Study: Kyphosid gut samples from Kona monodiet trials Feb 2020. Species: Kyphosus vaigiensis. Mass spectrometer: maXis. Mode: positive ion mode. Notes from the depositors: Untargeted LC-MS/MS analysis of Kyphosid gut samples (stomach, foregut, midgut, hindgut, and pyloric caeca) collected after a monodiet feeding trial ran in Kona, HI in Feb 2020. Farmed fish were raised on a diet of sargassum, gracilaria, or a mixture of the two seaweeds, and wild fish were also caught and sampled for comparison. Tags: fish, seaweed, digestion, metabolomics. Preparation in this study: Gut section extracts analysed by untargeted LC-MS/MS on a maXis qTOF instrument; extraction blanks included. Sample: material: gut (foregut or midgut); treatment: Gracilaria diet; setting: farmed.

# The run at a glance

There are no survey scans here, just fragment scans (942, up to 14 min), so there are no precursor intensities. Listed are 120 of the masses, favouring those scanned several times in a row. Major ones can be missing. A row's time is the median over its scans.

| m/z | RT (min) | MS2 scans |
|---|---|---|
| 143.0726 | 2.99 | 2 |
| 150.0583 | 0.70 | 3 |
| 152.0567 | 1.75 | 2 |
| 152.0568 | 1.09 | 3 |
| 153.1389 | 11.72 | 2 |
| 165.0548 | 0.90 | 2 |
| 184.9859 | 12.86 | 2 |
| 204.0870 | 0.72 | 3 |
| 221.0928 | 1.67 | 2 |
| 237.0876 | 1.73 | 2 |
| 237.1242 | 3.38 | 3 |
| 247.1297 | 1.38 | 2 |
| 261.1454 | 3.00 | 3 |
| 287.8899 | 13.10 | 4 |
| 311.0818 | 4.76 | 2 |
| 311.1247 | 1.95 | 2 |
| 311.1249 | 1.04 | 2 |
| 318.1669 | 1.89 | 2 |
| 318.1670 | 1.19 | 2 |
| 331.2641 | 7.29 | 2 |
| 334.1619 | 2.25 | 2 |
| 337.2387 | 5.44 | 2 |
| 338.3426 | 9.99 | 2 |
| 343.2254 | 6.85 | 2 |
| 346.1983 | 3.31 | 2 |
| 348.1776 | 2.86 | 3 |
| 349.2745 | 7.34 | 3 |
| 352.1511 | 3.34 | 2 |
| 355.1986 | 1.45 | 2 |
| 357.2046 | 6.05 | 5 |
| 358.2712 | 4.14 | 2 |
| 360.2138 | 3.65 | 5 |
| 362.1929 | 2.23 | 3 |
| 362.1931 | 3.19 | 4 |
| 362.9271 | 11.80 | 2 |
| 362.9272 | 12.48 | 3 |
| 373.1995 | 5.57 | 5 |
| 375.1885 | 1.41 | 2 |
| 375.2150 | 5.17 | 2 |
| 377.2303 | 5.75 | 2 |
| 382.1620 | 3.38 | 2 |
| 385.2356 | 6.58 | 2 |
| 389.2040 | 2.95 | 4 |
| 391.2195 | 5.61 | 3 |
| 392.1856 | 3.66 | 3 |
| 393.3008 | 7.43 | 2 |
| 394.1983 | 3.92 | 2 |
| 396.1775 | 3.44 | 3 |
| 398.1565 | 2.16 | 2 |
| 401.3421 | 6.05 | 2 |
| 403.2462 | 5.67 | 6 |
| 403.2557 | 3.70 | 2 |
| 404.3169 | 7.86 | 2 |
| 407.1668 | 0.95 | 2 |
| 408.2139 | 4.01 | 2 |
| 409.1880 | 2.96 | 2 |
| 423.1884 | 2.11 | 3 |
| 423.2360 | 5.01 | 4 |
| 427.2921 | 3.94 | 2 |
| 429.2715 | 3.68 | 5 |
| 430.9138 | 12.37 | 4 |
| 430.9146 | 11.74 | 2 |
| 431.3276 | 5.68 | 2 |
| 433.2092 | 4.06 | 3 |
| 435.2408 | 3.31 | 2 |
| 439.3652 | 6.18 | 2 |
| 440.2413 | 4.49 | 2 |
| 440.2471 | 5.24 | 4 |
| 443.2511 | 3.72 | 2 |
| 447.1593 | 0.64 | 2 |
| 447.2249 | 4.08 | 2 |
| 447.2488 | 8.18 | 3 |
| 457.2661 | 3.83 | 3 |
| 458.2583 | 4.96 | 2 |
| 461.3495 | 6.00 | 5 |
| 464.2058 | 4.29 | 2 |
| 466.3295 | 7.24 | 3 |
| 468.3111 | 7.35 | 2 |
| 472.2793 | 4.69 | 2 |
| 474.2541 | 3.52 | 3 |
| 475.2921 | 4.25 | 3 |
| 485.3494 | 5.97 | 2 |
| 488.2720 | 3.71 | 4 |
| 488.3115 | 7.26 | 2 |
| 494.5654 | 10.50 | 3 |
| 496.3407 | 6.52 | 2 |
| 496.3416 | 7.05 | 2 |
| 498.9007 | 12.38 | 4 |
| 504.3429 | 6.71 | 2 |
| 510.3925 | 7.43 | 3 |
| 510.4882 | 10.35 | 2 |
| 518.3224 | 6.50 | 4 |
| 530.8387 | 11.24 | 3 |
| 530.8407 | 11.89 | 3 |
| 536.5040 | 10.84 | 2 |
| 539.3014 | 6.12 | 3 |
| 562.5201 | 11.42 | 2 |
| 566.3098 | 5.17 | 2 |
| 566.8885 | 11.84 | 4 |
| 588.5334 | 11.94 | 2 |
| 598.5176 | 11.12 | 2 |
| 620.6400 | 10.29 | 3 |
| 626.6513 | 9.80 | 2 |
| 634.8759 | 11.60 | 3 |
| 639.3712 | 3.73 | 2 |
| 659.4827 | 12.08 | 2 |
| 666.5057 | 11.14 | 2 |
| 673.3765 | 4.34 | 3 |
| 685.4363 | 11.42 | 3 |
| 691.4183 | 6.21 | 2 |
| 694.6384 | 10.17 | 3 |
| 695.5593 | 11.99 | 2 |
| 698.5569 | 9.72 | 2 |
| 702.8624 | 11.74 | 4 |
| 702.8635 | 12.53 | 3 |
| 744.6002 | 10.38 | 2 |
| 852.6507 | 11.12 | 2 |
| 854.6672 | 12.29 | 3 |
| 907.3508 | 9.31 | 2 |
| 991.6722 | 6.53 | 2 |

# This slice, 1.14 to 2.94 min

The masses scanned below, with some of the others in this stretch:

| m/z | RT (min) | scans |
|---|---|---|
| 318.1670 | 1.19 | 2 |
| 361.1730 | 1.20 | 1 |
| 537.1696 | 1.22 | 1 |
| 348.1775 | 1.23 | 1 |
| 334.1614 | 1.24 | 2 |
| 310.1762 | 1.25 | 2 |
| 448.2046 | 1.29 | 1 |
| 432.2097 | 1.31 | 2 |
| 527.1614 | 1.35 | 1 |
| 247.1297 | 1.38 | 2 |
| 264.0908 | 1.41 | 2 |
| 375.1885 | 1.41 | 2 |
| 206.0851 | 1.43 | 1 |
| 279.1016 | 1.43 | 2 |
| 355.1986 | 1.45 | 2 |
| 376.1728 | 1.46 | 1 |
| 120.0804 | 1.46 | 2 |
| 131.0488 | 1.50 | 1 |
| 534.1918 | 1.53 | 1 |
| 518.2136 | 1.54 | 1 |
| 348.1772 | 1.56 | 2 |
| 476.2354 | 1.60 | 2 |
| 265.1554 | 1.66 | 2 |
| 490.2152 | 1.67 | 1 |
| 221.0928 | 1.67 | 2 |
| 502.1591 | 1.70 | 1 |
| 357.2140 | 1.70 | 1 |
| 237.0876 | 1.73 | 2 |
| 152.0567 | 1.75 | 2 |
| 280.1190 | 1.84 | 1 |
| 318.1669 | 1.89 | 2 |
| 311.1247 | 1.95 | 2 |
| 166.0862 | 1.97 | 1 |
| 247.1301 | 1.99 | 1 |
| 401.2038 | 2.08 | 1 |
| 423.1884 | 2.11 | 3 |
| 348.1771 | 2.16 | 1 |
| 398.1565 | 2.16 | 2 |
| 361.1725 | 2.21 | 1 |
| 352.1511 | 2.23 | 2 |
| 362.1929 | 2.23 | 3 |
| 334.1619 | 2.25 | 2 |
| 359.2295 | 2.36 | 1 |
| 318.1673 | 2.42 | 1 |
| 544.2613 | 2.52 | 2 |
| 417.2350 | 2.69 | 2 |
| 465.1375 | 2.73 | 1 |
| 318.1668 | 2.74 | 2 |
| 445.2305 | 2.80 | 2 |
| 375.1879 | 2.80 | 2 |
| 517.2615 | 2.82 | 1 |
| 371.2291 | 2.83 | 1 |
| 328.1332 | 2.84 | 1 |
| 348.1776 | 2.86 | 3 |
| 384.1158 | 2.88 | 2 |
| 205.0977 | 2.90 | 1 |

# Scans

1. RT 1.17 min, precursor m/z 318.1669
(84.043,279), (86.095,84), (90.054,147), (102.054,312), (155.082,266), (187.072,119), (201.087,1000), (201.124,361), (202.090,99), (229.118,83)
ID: Ion C13H24N3O6+, likely [M+H]+ of C13H23N3O6; structure open.
Peak assignments:
229.118 C10H17N2O4+ (C3H7NO2 lost)
201.124 C9H17N2O3+
201.087 C8H13N2O4+
187.072 C7H11N2O4+
102.054 C4H8NO2+
90.054 C3H8NO2+
86.095 C5H12N+
84.043 C4H6NO+

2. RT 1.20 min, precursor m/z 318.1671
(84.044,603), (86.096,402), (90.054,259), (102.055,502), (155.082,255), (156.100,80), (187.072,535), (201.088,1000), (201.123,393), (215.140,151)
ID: Ion C13H24N3O6+, likely [M+H]+ of C13H23N3O6; structure open.
Peak assignments:
201.123 C9H17N2O3+
155.082 C7H11N2O2+
102.055 C4H8NO2+
90.054 C3H8NO2+
86.096 C5H12N+
84.044 C4H6NO+

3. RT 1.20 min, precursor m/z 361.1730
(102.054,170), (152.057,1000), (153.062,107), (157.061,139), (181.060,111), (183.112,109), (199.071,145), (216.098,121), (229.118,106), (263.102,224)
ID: Ion C14H25N4O7+, likely [M+H]+ of C14H24N4O7; structure open. This scan alone may not settle the call.
Peak assignments:
263.102 C13H15N2O4+
229.118 C10H17N2O4+
216.098 C8H14N3O4+
199.071 C8H11N2O4+
183.112 C9H15N2O2+
181.060 C8H9N2O3+
157.061 C6H9N2O3+
152.057 C7H8N2O2+•
102.054 C4H8NO2+

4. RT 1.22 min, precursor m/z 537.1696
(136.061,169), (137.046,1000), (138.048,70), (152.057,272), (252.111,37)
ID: Ion formula probably C20H25N8O10+.
Peak assignments:
152.057 C5H6N5O+
137.046 C5H5N4O+
136.061 C5H6N5+

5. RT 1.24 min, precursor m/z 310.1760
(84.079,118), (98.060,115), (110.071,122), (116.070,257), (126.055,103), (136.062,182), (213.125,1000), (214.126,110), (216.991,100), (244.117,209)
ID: [M+H]+ of C15H23N3O4; a weak lead is Pro-Pro-Pro, O=C(O)C1CCCN1C(=O)C1CCCN1C(=O)C1CCCN1 or something close to it.
Peak assignments:
213.125 C13H15N3+•
136.062 C7H8N2O+•
126.055 C6H8NO2+
116.070 C5H10NO2+
110.071 C5H8N3+
98.060 C5H8NO+

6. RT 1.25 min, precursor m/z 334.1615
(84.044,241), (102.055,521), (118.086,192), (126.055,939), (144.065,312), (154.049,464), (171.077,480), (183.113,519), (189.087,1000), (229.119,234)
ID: [M+H]+ of C13H23N3O7; a weak lead is Ser-Glu-Val, CC(C)C(NC(=O)C(CCC(=O)O)NC(=O)C(N)CO)C(=O)O or something close to it.
Peak assignments:
229.119 C10H17N2O4+
189.087 C7H13N2O4+
183.113 C9H15N2O2+
171.077 C7H11N2O3+
154.049 C7H8NO3+
144.065 C6H10NO3+
126.055 C6H8NO2+
118.086 C5H12NO2+
102.055 C4H8NO2+
84.044 C4H6NO+

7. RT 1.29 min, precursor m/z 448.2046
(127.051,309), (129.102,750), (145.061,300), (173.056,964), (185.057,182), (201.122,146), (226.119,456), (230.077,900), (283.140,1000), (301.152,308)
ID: Fragments with one fitting formula: 129.102 C6H13N2O+. Formula: undetermined. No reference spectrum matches.

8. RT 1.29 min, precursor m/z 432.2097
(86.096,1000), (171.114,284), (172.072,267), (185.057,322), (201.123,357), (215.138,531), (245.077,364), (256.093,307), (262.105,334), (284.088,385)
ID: Fragments with one fitting formula: 86.096 C5H12N+. Possible markers: 86.096 (leucine or isoleucine immonium). Formula: undetermined. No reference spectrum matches.

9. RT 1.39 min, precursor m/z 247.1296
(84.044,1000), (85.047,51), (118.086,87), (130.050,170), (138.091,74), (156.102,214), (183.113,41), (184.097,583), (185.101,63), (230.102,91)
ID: Tentatively gamma-glutamylvaline, CC(C)C(NC(=O)CCC(N)C(=O)O)C(=O)O (C10H18N2O5, [M+H]+).
Chance of each structure for C10H18N2O5 [M+H]+:
gamma-glutamylvaline, CC(C)C(NC(=O)CCC(N)C(=O)O)C(=O)O (0.55)
2-amino-5-[[(1S)-1-carboxybutyl]amino]-5-oxopentanoic acid, CCCC(NC(=O)CCC(N)C(=O)O)C(=O)O (0.04)
H-glu-val-oh, CC(C)C(NC(=O)C(N)CCC(=O)O)C(=O)O (0.03)
none of these (0.38)
Peak assignments:
230.102 C10H16NO5+ (NH3 lost)
184.097 C9H14NO3+ (CH5NO2 lost)
183.113 C9H15N2O2+ (CH2O2 + H2O lost)
156.102 C8H14NO2+ (C2H5NO3 lost)
138.091 C8H12NO+
130.050 C5H8NO3+
118.086 C5H12NO2+
84.044 C4H6NO+

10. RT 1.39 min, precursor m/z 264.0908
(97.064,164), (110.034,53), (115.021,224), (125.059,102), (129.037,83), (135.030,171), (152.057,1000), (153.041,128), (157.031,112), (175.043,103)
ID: Fragments with one fitting formula: 135.030 C5H3N4O+, 125.059 C7H9O2+, 110.034 C4H4N3O+. Formula: undetermined. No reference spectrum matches.

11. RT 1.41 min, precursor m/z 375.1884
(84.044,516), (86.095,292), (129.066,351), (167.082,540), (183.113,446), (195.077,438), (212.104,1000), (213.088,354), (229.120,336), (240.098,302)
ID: Ion C15H27N4O7+, likely [M+H]+ of C15H26N4O7; structure open.
Chance of each structure for C15H26N4O7 [M+H]+:
Gln-Glu-Val, CC(C)C(NC(=O)C(CCC(=O)O)NC(=O)C(N)CCC(N)=O)C(=O)O (0.15)
Glu-Gln-Val, CC(C)C(NC(=O)C(CCC(N)=O)NC(=O)C(N)CCC(=O)O)C(=O)O (0.09)
none of these (0.76)
Peak assignments:
229.120 C13H15N3O+•
213.088 C12H11N3O+•
212.104 C11H16O4+•
183.113 C9H15N2O2+
167.082 C8H11N2O2+
129.066 C5H9N2O2+
86.095 C5H12N+
84.044 C4H6NO+

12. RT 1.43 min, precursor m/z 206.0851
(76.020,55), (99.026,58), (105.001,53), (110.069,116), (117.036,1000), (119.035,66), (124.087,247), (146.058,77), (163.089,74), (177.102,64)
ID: Ion formula probably C8H16NO3S+.
Peak assignments:
117.036 C5H9OS+ (C3H7NO2 lost)
105.001 C3H5O2S+
99.026 C5H7S+

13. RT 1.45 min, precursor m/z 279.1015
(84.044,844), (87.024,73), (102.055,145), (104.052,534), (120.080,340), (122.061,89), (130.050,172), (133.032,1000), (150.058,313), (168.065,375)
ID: Likely gamma-Glutamylmethionine, CSCCC(NC(=O)CCC(N)C(=O)O)C(=O)O (C10H18N2O5S, [M+H]+).
Chance of each structure for C10H18N2O5S [M+H]+:
gamma-Glutamylmethionine, CSCCC(NC(=O)CCC(N)C(=O)O)C(=O)O (0.78)
none of these (0.22)
Peak assignments:
168.065 C8H10NO3+
150.058 C5H12NO2S+
133.032 C5H9O2S+
130.050 C5H8NO3+
122.061 C7H8NO+
120.080 C8H10N+
104.052 C4H10NS+
102.055 C4H8NO2+
84.044 C4H6NO+

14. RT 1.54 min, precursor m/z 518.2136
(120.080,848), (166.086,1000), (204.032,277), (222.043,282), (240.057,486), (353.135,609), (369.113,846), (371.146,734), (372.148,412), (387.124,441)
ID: Fragments with one fitting formula: 120.080 C8H10N+. Possible markers: 120.080 (phenylalanine immonium). Formula: undetermined. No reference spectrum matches.

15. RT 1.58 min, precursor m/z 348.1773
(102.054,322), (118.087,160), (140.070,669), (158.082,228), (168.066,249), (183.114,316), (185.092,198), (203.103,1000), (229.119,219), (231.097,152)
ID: Ion C14H26N3O7+, likely [M+H]+ of C14H25N3O7; structure open.
Chance of each structure for C14H25N3O7 [M+H]+:
Thr-Glu-Val, CC(C)C(NC(=O)C(CCC(=O)O)NC(=O)C(N)C(C)O)C(=O)O (0.46)
Val-Glu-Thr, CC(C)C(N)C(=O)NC(CCC(=O)O)C(=O)NC(C(=O)O)C(C)O (0.04)
none of these (0.50)
Peak assignments:
231.097 C9H15N2O5+
185.092 C8H13N2O3+
168.066 C8H10NO3+
158.082 C7H12NO3+
140.070 C7H10NO2+
118.087 C5H12NO2+
102.054 C4H8NO2+

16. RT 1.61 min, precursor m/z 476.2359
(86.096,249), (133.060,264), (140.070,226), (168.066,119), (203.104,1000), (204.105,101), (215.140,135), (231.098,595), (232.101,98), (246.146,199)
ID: Fragments with one fitting formula: 168.066 C8H10NO3+, 86.096 C5H12N+. Possible markers: 86.096 (leucine or isoleucine immonium). Formula: undetermined. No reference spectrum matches.

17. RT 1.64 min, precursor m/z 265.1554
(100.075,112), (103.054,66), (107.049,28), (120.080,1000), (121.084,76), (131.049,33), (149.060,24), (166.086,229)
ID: [M+H]+ of C14H20N2O3; a weak lead is 2-(5-aminopentanoylamino)-3-phenylpropanoic acid, NCCCCC(=O)NC(Cc1ccccc1)C(=O)O or something close to it. Likely class: Carboxylic acids and derivatives.
Chance of each structure for C14H20N2O3 [M+H]+:
2-(5-aminopentanoylamino)-3-phenylpropanoic acid, NCCCCC(=O)NC(Cc1ccccc1)C(=O)O (0.24)
2-(4-aminopentanoylamino)-3-phenylpropanoic acid, CC(N)CCC(=O)NC(Cc1ccccc1)C(=O)O (0.11)
2-[(4-amino-2-methylbutanoyl)amino]-3-phenylpropanoic acid, CC(CCN)C(=O)NC(Cc1ccccc1)C(=O)O (0.04)
none of these (0.61)
Peak assignments:
166.086 C9H12NO2+ (C5H9NO lost)
120.080 C8H10N+
103.054 C8H7+
100.075 C5H10NO+

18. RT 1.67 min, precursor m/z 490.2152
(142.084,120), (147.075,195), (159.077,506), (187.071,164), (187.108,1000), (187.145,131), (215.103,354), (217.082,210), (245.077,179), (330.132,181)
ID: Ion formula probably C19H32N5O10+. This spectrum alone may not be enough to confirm it.
Peak assignments:
245.077 C9H13N2O6+
217.082 C8H13N2O5+
187.108 C8H15N2O3+
187.071 C7H11N2O4+
159.077 C6H11N2O3+

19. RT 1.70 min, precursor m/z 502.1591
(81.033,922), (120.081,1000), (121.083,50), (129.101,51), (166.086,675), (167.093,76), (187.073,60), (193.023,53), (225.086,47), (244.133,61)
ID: Fragments with one fitting formula: 166.086 C9H12NO2+, 120.081 C8H10N+, 81.033 C5H5O+. Possible markers: 120.081 (phenylalanine immonium). Formula candidates: C20H29N3O10P+ 0.13. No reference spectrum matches.

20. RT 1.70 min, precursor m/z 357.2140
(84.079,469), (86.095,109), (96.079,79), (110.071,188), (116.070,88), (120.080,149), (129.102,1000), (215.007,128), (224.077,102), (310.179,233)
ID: Ion formula probably C16H29N4O5+. This spectrum alone may not be enough to confirm it.
Peak assignments:
129.102 C6H13N2O+
120.080 C8H10N+
116.070 C5H10NO2+
110.071 C5H8N3+

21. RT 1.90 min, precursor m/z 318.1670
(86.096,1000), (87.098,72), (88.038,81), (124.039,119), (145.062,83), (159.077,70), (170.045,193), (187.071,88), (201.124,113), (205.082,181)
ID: [M+H]+ of C13H23N3O6; a weak lead is Ile-Asp-Ala, CCC(C)C(N)C(=O)NC(CC(=O)O)C(=O)NC(C)C(=O)O or something close to it.
Chance of each structure for C13H23N3O6 [M+H]+:
Ile-Asp-Ala, CCC(C)C(N)C(=O)NC(CC(=O)O)C(=O)NC(C)C(=O)O (0.43)
Leu-Asp-Ala, CC(C)CC(N)C(=O)NC(CC(=O)O)C(=O)NC(C)C(=O)O (0.09)
none of these (0.48)
Peak assignments:
205.082 C7H13N2O5+
187.071 C7H11N2O4+
170.045 C7H8NO4+
124.039 C6H6NO2+
88.038 C3H6NO2+
86.096 C5H12N+

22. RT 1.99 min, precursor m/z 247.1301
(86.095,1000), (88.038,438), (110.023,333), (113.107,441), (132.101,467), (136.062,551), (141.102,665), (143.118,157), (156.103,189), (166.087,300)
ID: [M+H]+ of C10H18N2O5; a weak lead is aspartylleucine, CC(C)CC(NC(=O)C(N)CC(=O)O)C(=O)O or something close to it. Likely class: Carboxylic acids and derivatives. This scan alone may not settle the call.
Peak assignments:
143.118 C7H15N2O+
141.102 C7H13N2O+
132.101 C6H14NO2+
113.107 C6H13N2+
110.023 C5H4NO2+
88.038 C3H6NO2+
86.095 C5H12N+

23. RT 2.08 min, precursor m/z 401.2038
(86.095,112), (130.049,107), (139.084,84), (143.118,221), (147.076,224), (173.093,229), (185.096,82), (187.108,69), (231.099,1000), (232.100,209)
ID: Fragments with one fitting formula: 147.076 C5H11N2O3+, 143.118 C7H15N2O+, 130.049 C5H8NO3+. Formula: undetermined. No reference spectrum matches.

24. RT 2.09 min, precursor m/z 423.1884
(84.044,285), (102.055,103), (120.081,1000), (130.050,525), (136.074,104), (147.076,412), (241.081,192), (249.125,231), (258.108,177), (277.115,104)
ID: [M+H]+ of C19H26N4O7; a weak lead is Phe-Glu-Gln, NC(=O)CCC(NC(=O)C(CCC(=O)O)NC(=O)C(N)Cc1ccccc1)C(=O)O or something close to it.
Peak assignments:
277.115 C9H17N4O6+
258.108 C10H16N3O5+
249.125 C16H15N3+•
241.081 C10H13N2O5+
147.076 C5H11N2O3+
130.050 C5H8NO3+
120.081 C8H10N+
102.055 C4H8NO2+
84.044 C4H6NO+

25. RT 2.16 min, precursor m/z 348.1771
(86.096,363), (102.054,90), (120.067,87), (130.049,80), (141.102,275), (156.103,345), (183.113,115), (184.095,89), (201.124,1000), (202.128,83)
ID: Ion C14H26N3O7+, likely [M+H]+ of C14H25N3O7; structure open.

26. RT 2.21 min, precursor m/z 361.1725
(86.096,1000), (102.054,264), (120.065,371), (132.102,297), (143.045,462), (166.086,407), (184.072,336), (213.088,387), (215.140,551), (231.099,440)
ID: Fragments with one fitting formula: 166.086 C9H12NO2+, 132.102 C6H14NO2+, 120.065 C4H10NO3+, 86.096 C5H12N+. Formula: undetermined. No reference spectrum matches.

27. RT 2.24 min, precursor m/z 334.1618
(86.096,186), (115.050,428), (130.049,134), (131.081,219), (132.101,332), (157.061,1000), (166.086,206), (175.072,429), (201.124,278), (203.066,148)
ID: Ion C13H24N3O7+, likely [M+H]+ of C13H23N3O7; structure open.
Chance of each structure for C13H23N3O7 [M+H]+:
Ser-Asp-Leu, CC(C)CC(NC(=O)C(CC(=O)O)NC(=O)C(N)CO)C(=O)O (0.08)
Ser-Asp-Ile, CCC(C)C(NC(=O)C(CC(=O)O)NC(=O)C(N)CO)C(=O)O (0.04)
none of these (0.88)
Peak assignments:
203.066 C7H11N2O5+
201.124 C9H17N2O3+
175.072 C6H11N2O4+
166.086 C9H12NO2+
157.061 C6H9N2O3+
132.101 C6H14NO2+
131.081 C5H11N2O2+
130.049 C5H8NO3+
115.050 C4H7N2O2+
86.096 C5H12N+

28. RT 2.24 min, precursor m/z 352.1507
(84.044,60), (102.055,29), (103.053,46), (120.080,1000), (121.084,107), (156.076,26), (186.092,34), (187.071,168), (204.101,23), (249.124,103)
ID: [M+H]+ of C16H21N3O6; probably Phe-Glu-Gly, NC(Cc1ccccc1)C(=O)NC(CCC(=O)O)C(=O)NCC(=O)O or a near isomer.
Peak assignments:
187.071 C7H11N2O4+
120.080 C8H10N+
103.053 C8H7+
84.044 C4H6NO+

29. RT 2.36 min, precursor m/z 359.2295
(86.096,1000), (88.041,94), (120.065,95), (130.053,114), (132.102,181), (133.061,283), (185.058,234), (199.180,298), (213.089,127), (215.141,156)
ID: Ion formula probably C16H31N4O5+.
Chance of each structure for C16H30N4O5 [M+H]+:
Leu-Leu-Asn, CC(C)CC(N)C(=O)NC(CC(C)C)C(=O)NC(CC(N)=O)C(=O)O (0.15)
Leu-Asn-Leu, CC(C)CC(N)C(=O)NC(CC(N)=O)C(=O)NC(CC(C)C)C(=O)O (0.13)
Ile-Leu-Asn, CCC(C)C(N)C(=O)NC(CC(C)C)C(=O)NC(CC(N)=O)C(=O)O (0.06)
Leu-Ile-Asn, CCC(C)C(NC(=O)C(N)CC(C)C)C(=O)NC(CC(N)=O)C(=O)O (0.05)
none of these (0.61)
Peak assignments:
215.141 C13H17N3+•
199.180 C11H23N2O+
185.058 C10H7N3O+•
133.061 C4H9N2O3+
132.102 C6H14NO2+
130.053 C8H6N2+•
120.065 C4H10NO3+
86.096 C5H12N+

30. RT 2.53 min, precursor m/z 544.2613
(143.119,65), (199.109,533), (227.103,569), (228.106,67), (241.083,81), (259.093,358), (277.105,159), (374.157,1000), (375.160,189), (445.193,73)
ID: Ion C23H38N5O10+, likely [M+H]+ of C23H37N5O10; structure open.
Chance of each structure for C23H37N5O10 [M+H]+:
CC(NC(=O)C(N)C(C)C)C(=O)N1CCCC1C(=O)NC(CCC(=O)O)C(=O)NC(CCC(=O)O)C(=O)O (0.53)
CC(N)C(=O)NC(C(=O)N1CCCC1C(=O)NC(CCC(=O)O)C(=O)NC(CCC(=O)O)C(=O)O)C(C)C (in silico) (0.04)
none of these (0.43)
Peak assignments:
445.193 C18H29N4O9+ (C5H9NO lost)
374.157 C17H26O9+•
277.105 C13H15N3O4+•
259.093 C10H15N2O6+

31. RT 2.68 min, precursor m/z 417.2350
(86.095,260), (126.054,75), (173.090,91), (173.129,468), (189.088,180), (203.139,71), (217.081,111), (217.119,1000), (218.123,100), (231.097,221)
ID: Ion C18H33N4O7+, likely [M+H]+ of C18H32N4O7; structure open.
Peak assignments:
231.097 C9H15N2O5+
217.119 C9H17N2O4+
217.081 C8H13N2O5+
203.139 C9H19N2O3+
173.129 C8H17N2O2+
126.054 C6H8NO2+
86.095 C5H12N+

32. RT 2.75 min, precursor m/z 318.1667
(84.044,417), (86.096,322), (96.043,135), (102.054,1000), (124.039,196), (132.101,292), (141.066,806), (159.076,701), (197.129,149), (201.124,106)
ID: Ion C13H24N3O6+, likely [M+H]+ of C13H23N3O6; structure open.
Chance of each structure for C13H23N3O6 [M+H]+:
Gly-Glu-Leu, CC(C)CC(NC(=O)C(CCC(=O)O)NC(=O)CN)C(=O)O (0.12)
Gly-Glu-Ile, CCC(C)C(NC(=O)C(CCC(=O)O)NC(=O)CN)C(=O)O (0.08)
none of these (0.80)
Peak assignments:
159.076 C6H11N2O3+
141.066 C6H9N2O2+
132.101 C6H14NO2+
124.039 C6H6NO2+
102.054 C4H8NO2+
96.043 C5H6NO+
86.096 C5H12N+
84.044 C4H6NO+

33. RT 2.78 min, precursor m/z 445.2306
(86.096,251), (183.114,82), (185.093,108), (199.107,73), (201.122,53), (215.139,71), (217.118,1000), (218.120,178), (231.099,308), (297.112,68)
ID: Ion C19H33N4O8+, likely [M+H]+ of C19H32N4O8; structure open.
Peak assignments:
231.099 C12H13N3O2+•
217.118 C9H17N2O4+
215.139 C10H19N2O3+
199.107 C9H15N2O3+
185.093 C8H13N2O3+
86.096 C5H12N+

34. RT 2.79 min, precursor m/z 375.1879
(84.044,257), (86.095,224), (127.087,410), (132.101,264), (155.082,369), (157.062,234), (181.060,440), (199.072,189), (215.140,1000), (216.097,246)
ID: Ion formula probably C15H27N4O7+.
Chance of each structure for C15H26N4O7 [M+H]+:
Asn-Glu-Ile, CCC(C)C(NC(=O)C(CCC(=O)O)NC(=O)C(N)CC(N)=O)C(=O)O (0.08)
Asn-Glu-Leu, CC(C)CC(NC(=O)C(CCC(=O)O)NC(=O)C(N)CC(N)=O)C(=O)O (0.04)
none of these (0.88)
Peak assignments:
216.097 C8H14N3O4+
199.072 C8H11N2O4+
181.060 C8H9N2O3+
157.062 C9H7N3+•
155.082 C7H11N2O2+
127.087 C6H11N2O+
86.095 C5H12N+
84.044 C4H6NO+

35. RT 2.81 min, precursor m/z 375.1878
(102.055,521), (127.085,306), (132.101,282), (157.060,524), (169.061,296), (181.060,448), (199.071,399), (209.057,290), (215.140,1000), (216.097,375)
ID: Ion formula probably C15H27N4O7+.
Chance of each structure for C15H26N4O7 [M+H]+:
Asn-Glu-Ile, CCC(C)C(NC(=O)C(CCC(=O)O)NC(=O)C(N)CC(N)=O)C(=O)O (0.08)
Asn-Glu-Leu, CC(C)CC(NC(=O)C(CCC(=O)O)NC(=O)C(N)CC(N)=O)C(=O)O (0.04)
none of these (0.88)
Peak assignments:
216.097 C8H14N3O4+
199.071 C8H11N2O4+
181.060 C8H9N2O3+
169.061 C7H9N2O3+
157.060 C6H9N2O3+
132.101 C6H14NO2+
127.085 C6H11N2O+
102.055 C4H8NO2+

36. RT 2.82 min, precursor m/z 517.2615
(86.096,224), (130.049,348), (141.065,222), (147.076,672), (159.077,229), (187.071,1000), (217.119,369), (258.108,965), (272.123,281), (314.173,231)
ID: Fragments with one fitting formula: 147.076 C5H11N2O3+, 141.065 C6H9N2O2+, 130.049 C5H8NO3+, 86.096 C5H12N+. Possible markers: 86.096 (leucine or isoleucine immonium). Formula: undetermined. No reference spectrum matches.

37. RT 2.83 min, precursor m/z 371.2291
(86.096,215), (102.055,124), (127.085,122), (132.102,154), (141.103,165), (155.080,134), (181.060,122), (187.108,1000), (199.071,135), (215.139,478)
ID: Fragments with one fitting formula: 132.102 C6H14NO2+, 102.055 C4H8NO2+, 86.096 C5H12N+. Possible markers: 86.096 (leucine or isoleucine immonium). Formula: undetermined. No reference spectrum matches.

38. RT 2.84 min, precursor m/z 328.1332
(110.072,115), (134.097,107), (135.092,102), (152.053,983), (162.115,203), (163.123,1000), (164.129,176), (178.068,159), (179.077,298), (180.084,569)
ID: Fragments with one fitting formula: 163.123 C10H15N2+, 135.092 C8H11N2+. Formula candidates: C14H22N3O4S+ 0.33. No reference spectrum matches.

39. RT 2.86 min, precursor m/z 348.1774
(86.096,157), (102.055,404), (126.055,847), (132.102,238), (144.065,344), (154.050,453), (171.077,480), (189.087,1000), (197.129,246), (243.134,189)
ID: Ion C14H26N3O7+, likely [M+H]+ of C14H25N3O7; structure open.
Chance of each structure for C14H25N3O7 [M+H]+:
Ser-Glu-Leu, CC(C)CC(NC(=O)C(CCC(=O)O)NC(=O)C(N)CO)C(=O)O (0.24)
Ser-Glu-Ile, CCC(C)C(NC(=O)C(CCC(=O)O)NC(=O)C(N)CO)C(=O)O (0.07)
none of these (0.69)
Peak assignments:
243.134 C11H19N2O4+
189.087 C7H13N2O4+
171.077 C7H11N2O3+
154.050 C7H8NO3+
144.065 C6H10NO3+
132.102 C6H14NO2+
126.055 C6H8NO2+
102.055 C4H8NO2+
86.096 C5H12N+

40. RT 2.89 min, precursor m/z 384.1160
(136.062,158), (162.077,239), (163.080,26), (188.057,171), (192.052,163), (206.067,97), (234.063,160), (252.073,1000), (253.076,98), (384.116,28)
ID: C14H17N5O8, seen as [M+H]+. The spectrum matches S-N6-succinyladenosine, O=C(O)CC(Nc1ncnc2c1ncn2C1OC(CO)C(O)C1O)C(=O)O (MSI level 2).
Peak assignments:
384.116 C14H18N5O8+ precursor
252.073 C11H12N2O5+•
234.063 C11H10N2O4+•
206.067 C8H8N5O2+
192.052 C7H6N5O2+
188.057 C8H6N5O+
162.077 C7H8N5+
136.062 C5H6N5+ protonated adenine

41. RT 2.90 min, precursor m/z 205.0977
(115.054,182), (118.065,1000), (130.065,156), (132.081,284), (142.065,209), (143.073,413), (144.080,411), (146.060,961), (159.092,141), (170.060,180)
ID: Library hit: Tryptophan; C11H12N2O2; [M+H]+; NC(Cc1c[nH]c2ccccc12)C(=O)O.
Peak assignments:
170.060 C11H8NO+ (H2O + NH3 lost)
159.092 C10H11N2+ tryptophan immonium
146.060 C9H8NO+ (C2H5NO lost)
144.080 C10H10N+ (CH3NO2 lost)
143.073 C10H9N+•
142.065 C10H8N+ (CH5NO2 lost)
132.081 C9H10N+ (C2H3NO2 lost)
130.065 C9H8N+ indolylmethyl (quinolinium)
118.065 C8H8N+ (C3H5NO2 lost)
115.054 C9H7+ (C2H6N2O2 lost)

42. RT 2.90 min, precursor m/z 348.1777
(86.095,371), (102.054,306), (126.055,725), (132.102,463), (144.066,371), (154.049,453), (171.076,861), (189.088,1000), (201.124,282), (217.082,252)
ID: Ion formula C14H26N3O7+; adduct and structure open.
Peak assignments:
217.082 C8H13N2O5+
201.124 C9H17N2O3+
171.076 C7H11N2O3+
154.049 C7H8NO3+
144.066 C6H10NO3+
132.102 C6H14NO2+
126.055 C6H8NO2+
102.054 C4H8NO2+

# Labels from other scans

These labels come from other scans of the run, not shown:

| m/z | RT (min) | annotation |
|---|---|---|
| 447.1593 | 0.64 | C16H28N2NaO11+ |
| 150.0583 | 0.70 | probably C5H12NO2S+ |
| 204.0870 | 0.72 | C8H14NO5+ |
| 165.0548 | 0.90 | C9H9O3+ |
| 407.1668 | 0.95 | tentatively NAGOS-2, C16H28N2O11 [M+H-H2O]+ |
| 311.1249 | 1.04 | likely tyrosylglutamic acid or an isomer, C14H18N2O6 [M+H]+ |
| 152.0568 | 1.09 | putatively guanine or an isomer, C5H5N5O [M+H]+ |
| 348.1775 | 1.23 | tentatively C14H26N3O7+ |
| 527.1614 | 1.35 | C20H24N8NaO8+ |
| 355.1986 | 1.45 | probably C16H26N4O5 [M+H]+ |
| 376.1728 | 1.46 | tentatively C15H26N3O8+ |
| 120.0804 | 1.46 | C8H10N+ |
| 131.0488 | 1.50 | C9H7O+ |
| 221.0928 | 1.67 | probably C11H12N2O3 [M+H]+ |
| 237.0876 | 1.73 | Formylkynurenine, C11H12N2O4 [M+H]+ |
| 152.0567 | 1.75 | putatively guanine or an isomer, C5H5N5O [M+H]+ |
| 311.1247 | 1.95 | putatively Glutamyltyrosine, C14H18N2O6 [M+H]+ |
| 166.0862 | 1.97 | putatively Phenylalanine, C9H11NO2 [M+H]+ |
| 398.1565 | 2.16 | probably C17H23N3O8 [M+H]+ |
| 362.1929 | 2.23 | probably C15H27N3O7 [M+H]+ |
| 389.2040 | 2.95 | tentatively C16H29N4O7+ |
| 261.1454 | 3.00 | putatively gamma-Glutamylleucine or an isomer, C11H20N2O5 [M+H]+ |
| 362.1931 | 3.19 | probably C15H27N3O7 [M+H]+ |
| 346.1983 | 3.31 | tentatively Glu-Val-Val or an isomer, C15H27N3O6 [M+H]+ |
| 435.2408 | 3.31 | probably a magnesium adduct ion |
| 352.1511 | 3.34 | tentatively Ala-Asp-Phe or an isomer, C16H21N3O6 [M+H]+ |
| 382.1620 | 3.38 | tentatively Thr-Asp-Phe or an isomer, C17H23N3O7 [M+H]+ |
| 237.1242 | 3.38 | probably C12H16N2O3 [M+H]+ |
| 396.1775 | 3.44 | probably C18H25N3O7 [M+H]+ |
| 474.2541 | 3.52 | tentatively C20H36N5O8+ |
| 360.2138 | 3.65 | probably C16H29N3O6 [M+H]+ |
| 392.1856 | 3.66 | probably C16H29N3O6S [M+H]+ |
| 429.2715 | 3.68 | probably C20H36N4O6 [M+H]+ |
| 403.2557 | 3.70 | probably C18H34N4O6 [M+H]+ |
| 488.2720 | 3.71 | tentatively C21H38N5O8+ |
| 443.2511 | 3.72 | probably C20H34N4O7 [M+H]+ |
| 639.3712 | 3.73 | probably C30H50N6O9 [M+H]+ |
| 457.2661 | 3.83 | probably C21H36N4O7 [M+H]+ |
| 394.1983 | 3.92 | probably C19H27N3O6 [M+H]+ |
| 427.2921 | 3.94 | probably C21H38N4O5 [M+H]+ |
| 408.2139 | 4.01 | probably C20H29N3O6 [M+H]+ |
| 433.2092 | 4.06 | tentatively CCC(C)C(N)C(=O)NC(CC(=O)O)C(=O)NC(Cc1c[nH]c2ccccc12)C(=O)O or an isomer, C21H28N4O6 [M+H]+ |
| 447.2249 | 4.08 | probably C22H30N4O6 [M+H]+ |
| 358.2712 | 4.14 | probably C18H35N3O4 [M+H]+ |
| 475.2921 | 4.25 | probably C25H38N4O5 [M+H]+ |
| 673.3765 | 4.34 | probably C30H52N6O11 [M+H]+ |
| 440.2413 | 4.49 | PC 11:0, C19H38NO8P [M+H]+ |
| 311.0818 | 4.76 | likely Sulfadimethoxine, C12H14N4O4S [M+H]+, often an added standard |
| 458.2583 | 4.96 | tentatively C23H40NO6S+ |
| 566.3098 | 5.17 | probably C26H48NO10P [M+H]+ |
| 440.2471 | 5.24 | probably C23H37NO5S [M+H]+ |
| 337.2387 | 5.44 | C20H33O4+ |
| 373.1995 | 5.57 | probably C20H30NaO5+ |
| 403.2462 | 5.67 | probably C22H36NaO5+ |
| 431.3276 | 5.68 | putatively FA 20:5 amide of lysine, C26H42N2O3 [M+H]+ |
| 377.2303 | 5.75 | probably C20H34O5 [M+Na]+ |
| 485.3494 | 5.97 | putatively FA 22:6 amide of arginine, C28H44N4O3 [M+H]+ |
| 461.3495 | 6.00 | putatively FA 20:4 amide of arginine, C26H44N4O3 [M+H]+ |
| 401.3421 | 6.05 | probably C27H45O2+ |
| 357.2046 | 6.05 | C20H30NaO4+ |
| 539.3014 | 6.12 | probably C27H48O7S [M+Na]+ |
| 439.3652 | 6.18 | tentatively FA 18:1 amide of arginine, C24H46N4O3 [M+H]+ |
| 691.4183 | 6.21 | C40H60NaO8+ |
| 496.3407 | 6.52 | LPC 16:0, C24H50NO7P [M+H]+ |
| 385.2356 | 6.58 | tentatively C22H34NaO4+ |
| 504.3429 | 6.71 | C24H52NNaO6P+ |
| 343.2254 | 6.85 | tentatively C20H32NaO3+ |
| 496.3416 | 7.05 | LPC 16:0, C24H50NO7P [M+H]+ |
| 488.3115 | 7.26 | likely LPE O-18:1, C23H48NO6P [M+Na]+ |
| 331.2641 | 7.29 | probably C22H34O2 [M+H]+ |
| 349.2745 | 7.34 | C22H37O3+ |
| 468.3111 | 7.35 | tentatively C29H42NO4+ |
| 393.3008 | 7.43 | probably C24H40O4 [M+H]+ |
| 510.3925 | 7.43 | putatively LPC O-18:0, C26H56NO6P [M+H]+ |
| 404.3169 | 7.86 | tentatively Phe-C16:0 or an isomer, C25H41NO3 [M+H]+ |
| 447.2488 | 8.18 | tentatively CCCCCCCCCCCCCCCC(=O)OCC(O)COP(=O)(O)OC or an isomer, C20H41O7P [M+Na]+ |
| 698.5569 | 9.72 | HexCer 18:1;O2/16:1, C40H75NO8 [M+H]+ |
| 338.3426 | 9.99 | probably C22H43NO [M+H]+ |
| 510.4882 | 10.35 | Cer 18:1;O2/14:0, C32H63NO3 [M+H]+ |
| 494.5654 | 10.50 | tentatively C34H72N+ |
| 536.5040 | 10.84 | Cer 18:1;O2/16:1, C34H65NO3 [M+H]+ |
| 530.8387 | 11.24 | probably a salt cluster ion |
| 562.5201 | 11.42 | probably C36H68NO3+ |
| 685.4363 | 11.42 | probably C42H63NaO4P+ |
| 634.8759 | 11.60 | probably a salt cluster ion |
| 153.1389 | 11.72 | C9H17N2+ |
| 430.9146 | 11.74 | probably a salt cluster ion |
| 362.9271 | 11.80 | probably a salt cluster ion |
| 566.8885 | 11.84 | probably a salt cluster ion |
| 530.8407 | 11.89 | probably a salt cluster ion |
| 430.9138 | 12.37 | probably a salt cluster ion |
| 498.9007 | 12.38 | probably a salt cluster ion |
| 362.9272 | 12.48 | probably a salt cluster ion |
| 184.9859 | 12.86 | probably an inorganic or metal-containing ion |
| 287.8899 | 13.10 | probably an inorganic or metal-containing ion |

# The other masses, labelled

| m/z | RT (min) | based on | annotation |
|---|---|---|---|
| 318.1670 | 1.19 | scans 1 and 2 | probably C13H23N3O6 [M+H]+ |
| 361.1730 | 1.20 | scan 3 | probably C14H24N4O7 [M+H]+ |
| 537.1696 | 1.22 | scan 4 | tentatively C20H25N8O10+ |
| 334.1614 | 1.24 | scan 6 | tentatively Ser-Glu-Val or an isomer, C13H23N3O7 [M+H]+ |
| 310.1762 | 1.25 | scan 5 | tentatively Pro-Pro-Pro or an isomer, C15H23N3O4 [M+H]+ |
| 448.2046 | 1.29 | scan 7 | no label |
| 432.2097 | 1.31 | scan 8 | no label |
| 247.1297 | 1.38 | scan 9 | tentatively gamma-glutamylvaline, C10H18N2O5 [M+H]+ |
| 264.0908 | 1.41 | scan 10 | no label |
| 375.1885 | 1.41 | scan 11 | probably C15H26N4O7 [M+H]+ |
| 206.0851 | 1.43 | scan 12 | tentatively C8H16NO3S+ |
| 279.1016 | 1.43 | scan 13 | likely gamma-Glutamylmethionine, C10H18N2O5S [M+H]+ |
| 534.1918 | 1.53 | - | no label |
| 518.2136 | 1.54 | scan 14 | no label |
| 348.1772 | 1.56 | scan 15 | probably C14H25N3O7 [M+H]+ |
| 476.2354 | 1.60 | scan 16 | no label |
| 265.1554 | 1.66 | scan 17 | tentatively 2-(5-aminopentanoylamino)-3-phenylpropanoic acid or an isomer, C14H20N2O3 [M+H]+ |
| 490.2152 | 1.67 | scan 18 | tentatively C19H32N5O10+ |
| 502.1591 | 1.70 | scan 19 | no label |
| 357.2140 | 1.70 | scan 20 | tentatively C16H29N4O5+ |
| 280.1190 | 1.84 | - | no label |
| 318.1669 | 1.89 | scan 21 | tentatively Ile-Asp-Ala or an isomer, C13H23N3O6 [M+H]+ |
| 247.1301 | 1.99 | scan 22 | tentatively aspartylleucine or an isomer, C10H18N2O5 [M+H]+ |
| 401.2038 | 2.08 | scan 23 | no label |
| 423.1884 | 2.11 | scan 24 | tentatively Phe-Glu-Gln or an isomer, C19H26N4O7 [M+H]+ |
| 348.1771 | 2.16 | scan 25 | probably C14H25N3O7 [M+H]+ |
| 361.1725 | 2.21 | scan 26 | no label |
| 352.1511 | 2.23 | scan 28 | likely Phe-Glu-Gly or an isomer, C16H21N3O6 [M+H]+ |
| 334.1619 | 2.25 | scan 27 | probably C13H23N3O7 [M+H]+ |
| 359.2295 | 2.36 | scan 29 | tentatively C16H31N4O5+ |
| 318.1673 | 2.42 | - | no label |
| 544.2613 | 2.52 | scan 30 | probably C23H37N5O10 [M+H]+ |
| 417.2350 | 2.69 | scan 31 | probably C18H32N4O7 [M+H]+ |
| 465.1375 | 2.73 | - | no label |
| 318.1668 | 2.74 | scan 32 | probably C13H23N3O6 [M+H]+ |
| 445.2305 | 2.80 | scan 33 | probably C19H32N4O8 [M+H]+ |
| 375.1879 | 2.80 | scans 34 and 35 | tentatively C15H27N4O7+ |
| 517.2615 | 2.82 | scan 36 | no label |
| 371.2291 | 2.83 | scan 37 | no label |
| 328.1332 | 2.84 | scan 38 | no label |
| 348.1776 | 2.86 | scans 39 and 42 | probably C14H25N3O7 [M+H]+ |
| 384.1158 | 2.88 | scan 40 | putatively S-N6-succinyladenosine, C14H17N5O8 [M+H]+ |
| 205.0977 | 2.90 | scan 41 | putatively Tryptophan, C11H12N2O2 [M+H]+ |
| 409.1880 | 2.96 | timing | probably [2M+H]+ of the molecule that gives 205.0977 (putatively Tryptophan) |
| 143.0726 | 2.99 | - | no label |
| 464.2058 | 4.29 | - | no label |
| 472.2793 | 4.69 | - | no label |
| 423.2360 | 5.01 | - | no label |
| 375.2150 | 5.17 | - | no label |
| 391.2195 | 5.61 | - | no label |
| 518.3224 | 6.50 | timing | probably [M+Na]+ of the molecule that gives 496.3407 (LPC 16:0) |
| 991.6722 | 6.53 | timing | probably [2M+H]+ of the molecule that gives 496.3407 (LPC 16:0) |
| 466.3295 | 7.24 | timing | probably [M+H]+ of the molecule that gives 488.3115 (likely LPE O-18:1) |
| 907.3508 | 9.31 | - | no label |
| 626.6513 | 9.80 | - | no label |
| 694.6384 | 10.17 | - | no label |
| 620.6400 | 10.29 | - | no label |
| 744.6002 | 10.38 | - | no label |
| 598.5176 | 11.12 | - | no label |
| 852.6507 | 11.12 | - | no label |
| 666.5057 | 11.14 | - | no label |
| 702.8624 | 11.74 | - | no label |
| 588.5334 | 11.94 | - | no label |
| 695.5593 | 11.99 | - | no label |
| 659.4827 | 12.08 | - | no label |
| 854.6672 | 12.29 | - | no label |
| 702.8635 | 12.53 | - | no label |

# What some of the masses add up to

- At 2.90 min, 2 masses probably come from one molecule, putatively Tryptophan (C11H12N2O2): 205.0977 [M+H]+ and 409.1880 [2M+H]+.
- At 6.52 min, 3 masses probably come from one molecule, LPC 16:0 (C24H50NO7P): 496.3407 [M+H]+, 518.3224 [M+Na]+ and 991.6722 [2M+H]+.
- At 7.26 min, 2 masses probably come from one molecule, likely LPE O-18:1 (C23H48NO6P): 488.3115 [M+Na]+ and 466.3295 [M+H]+.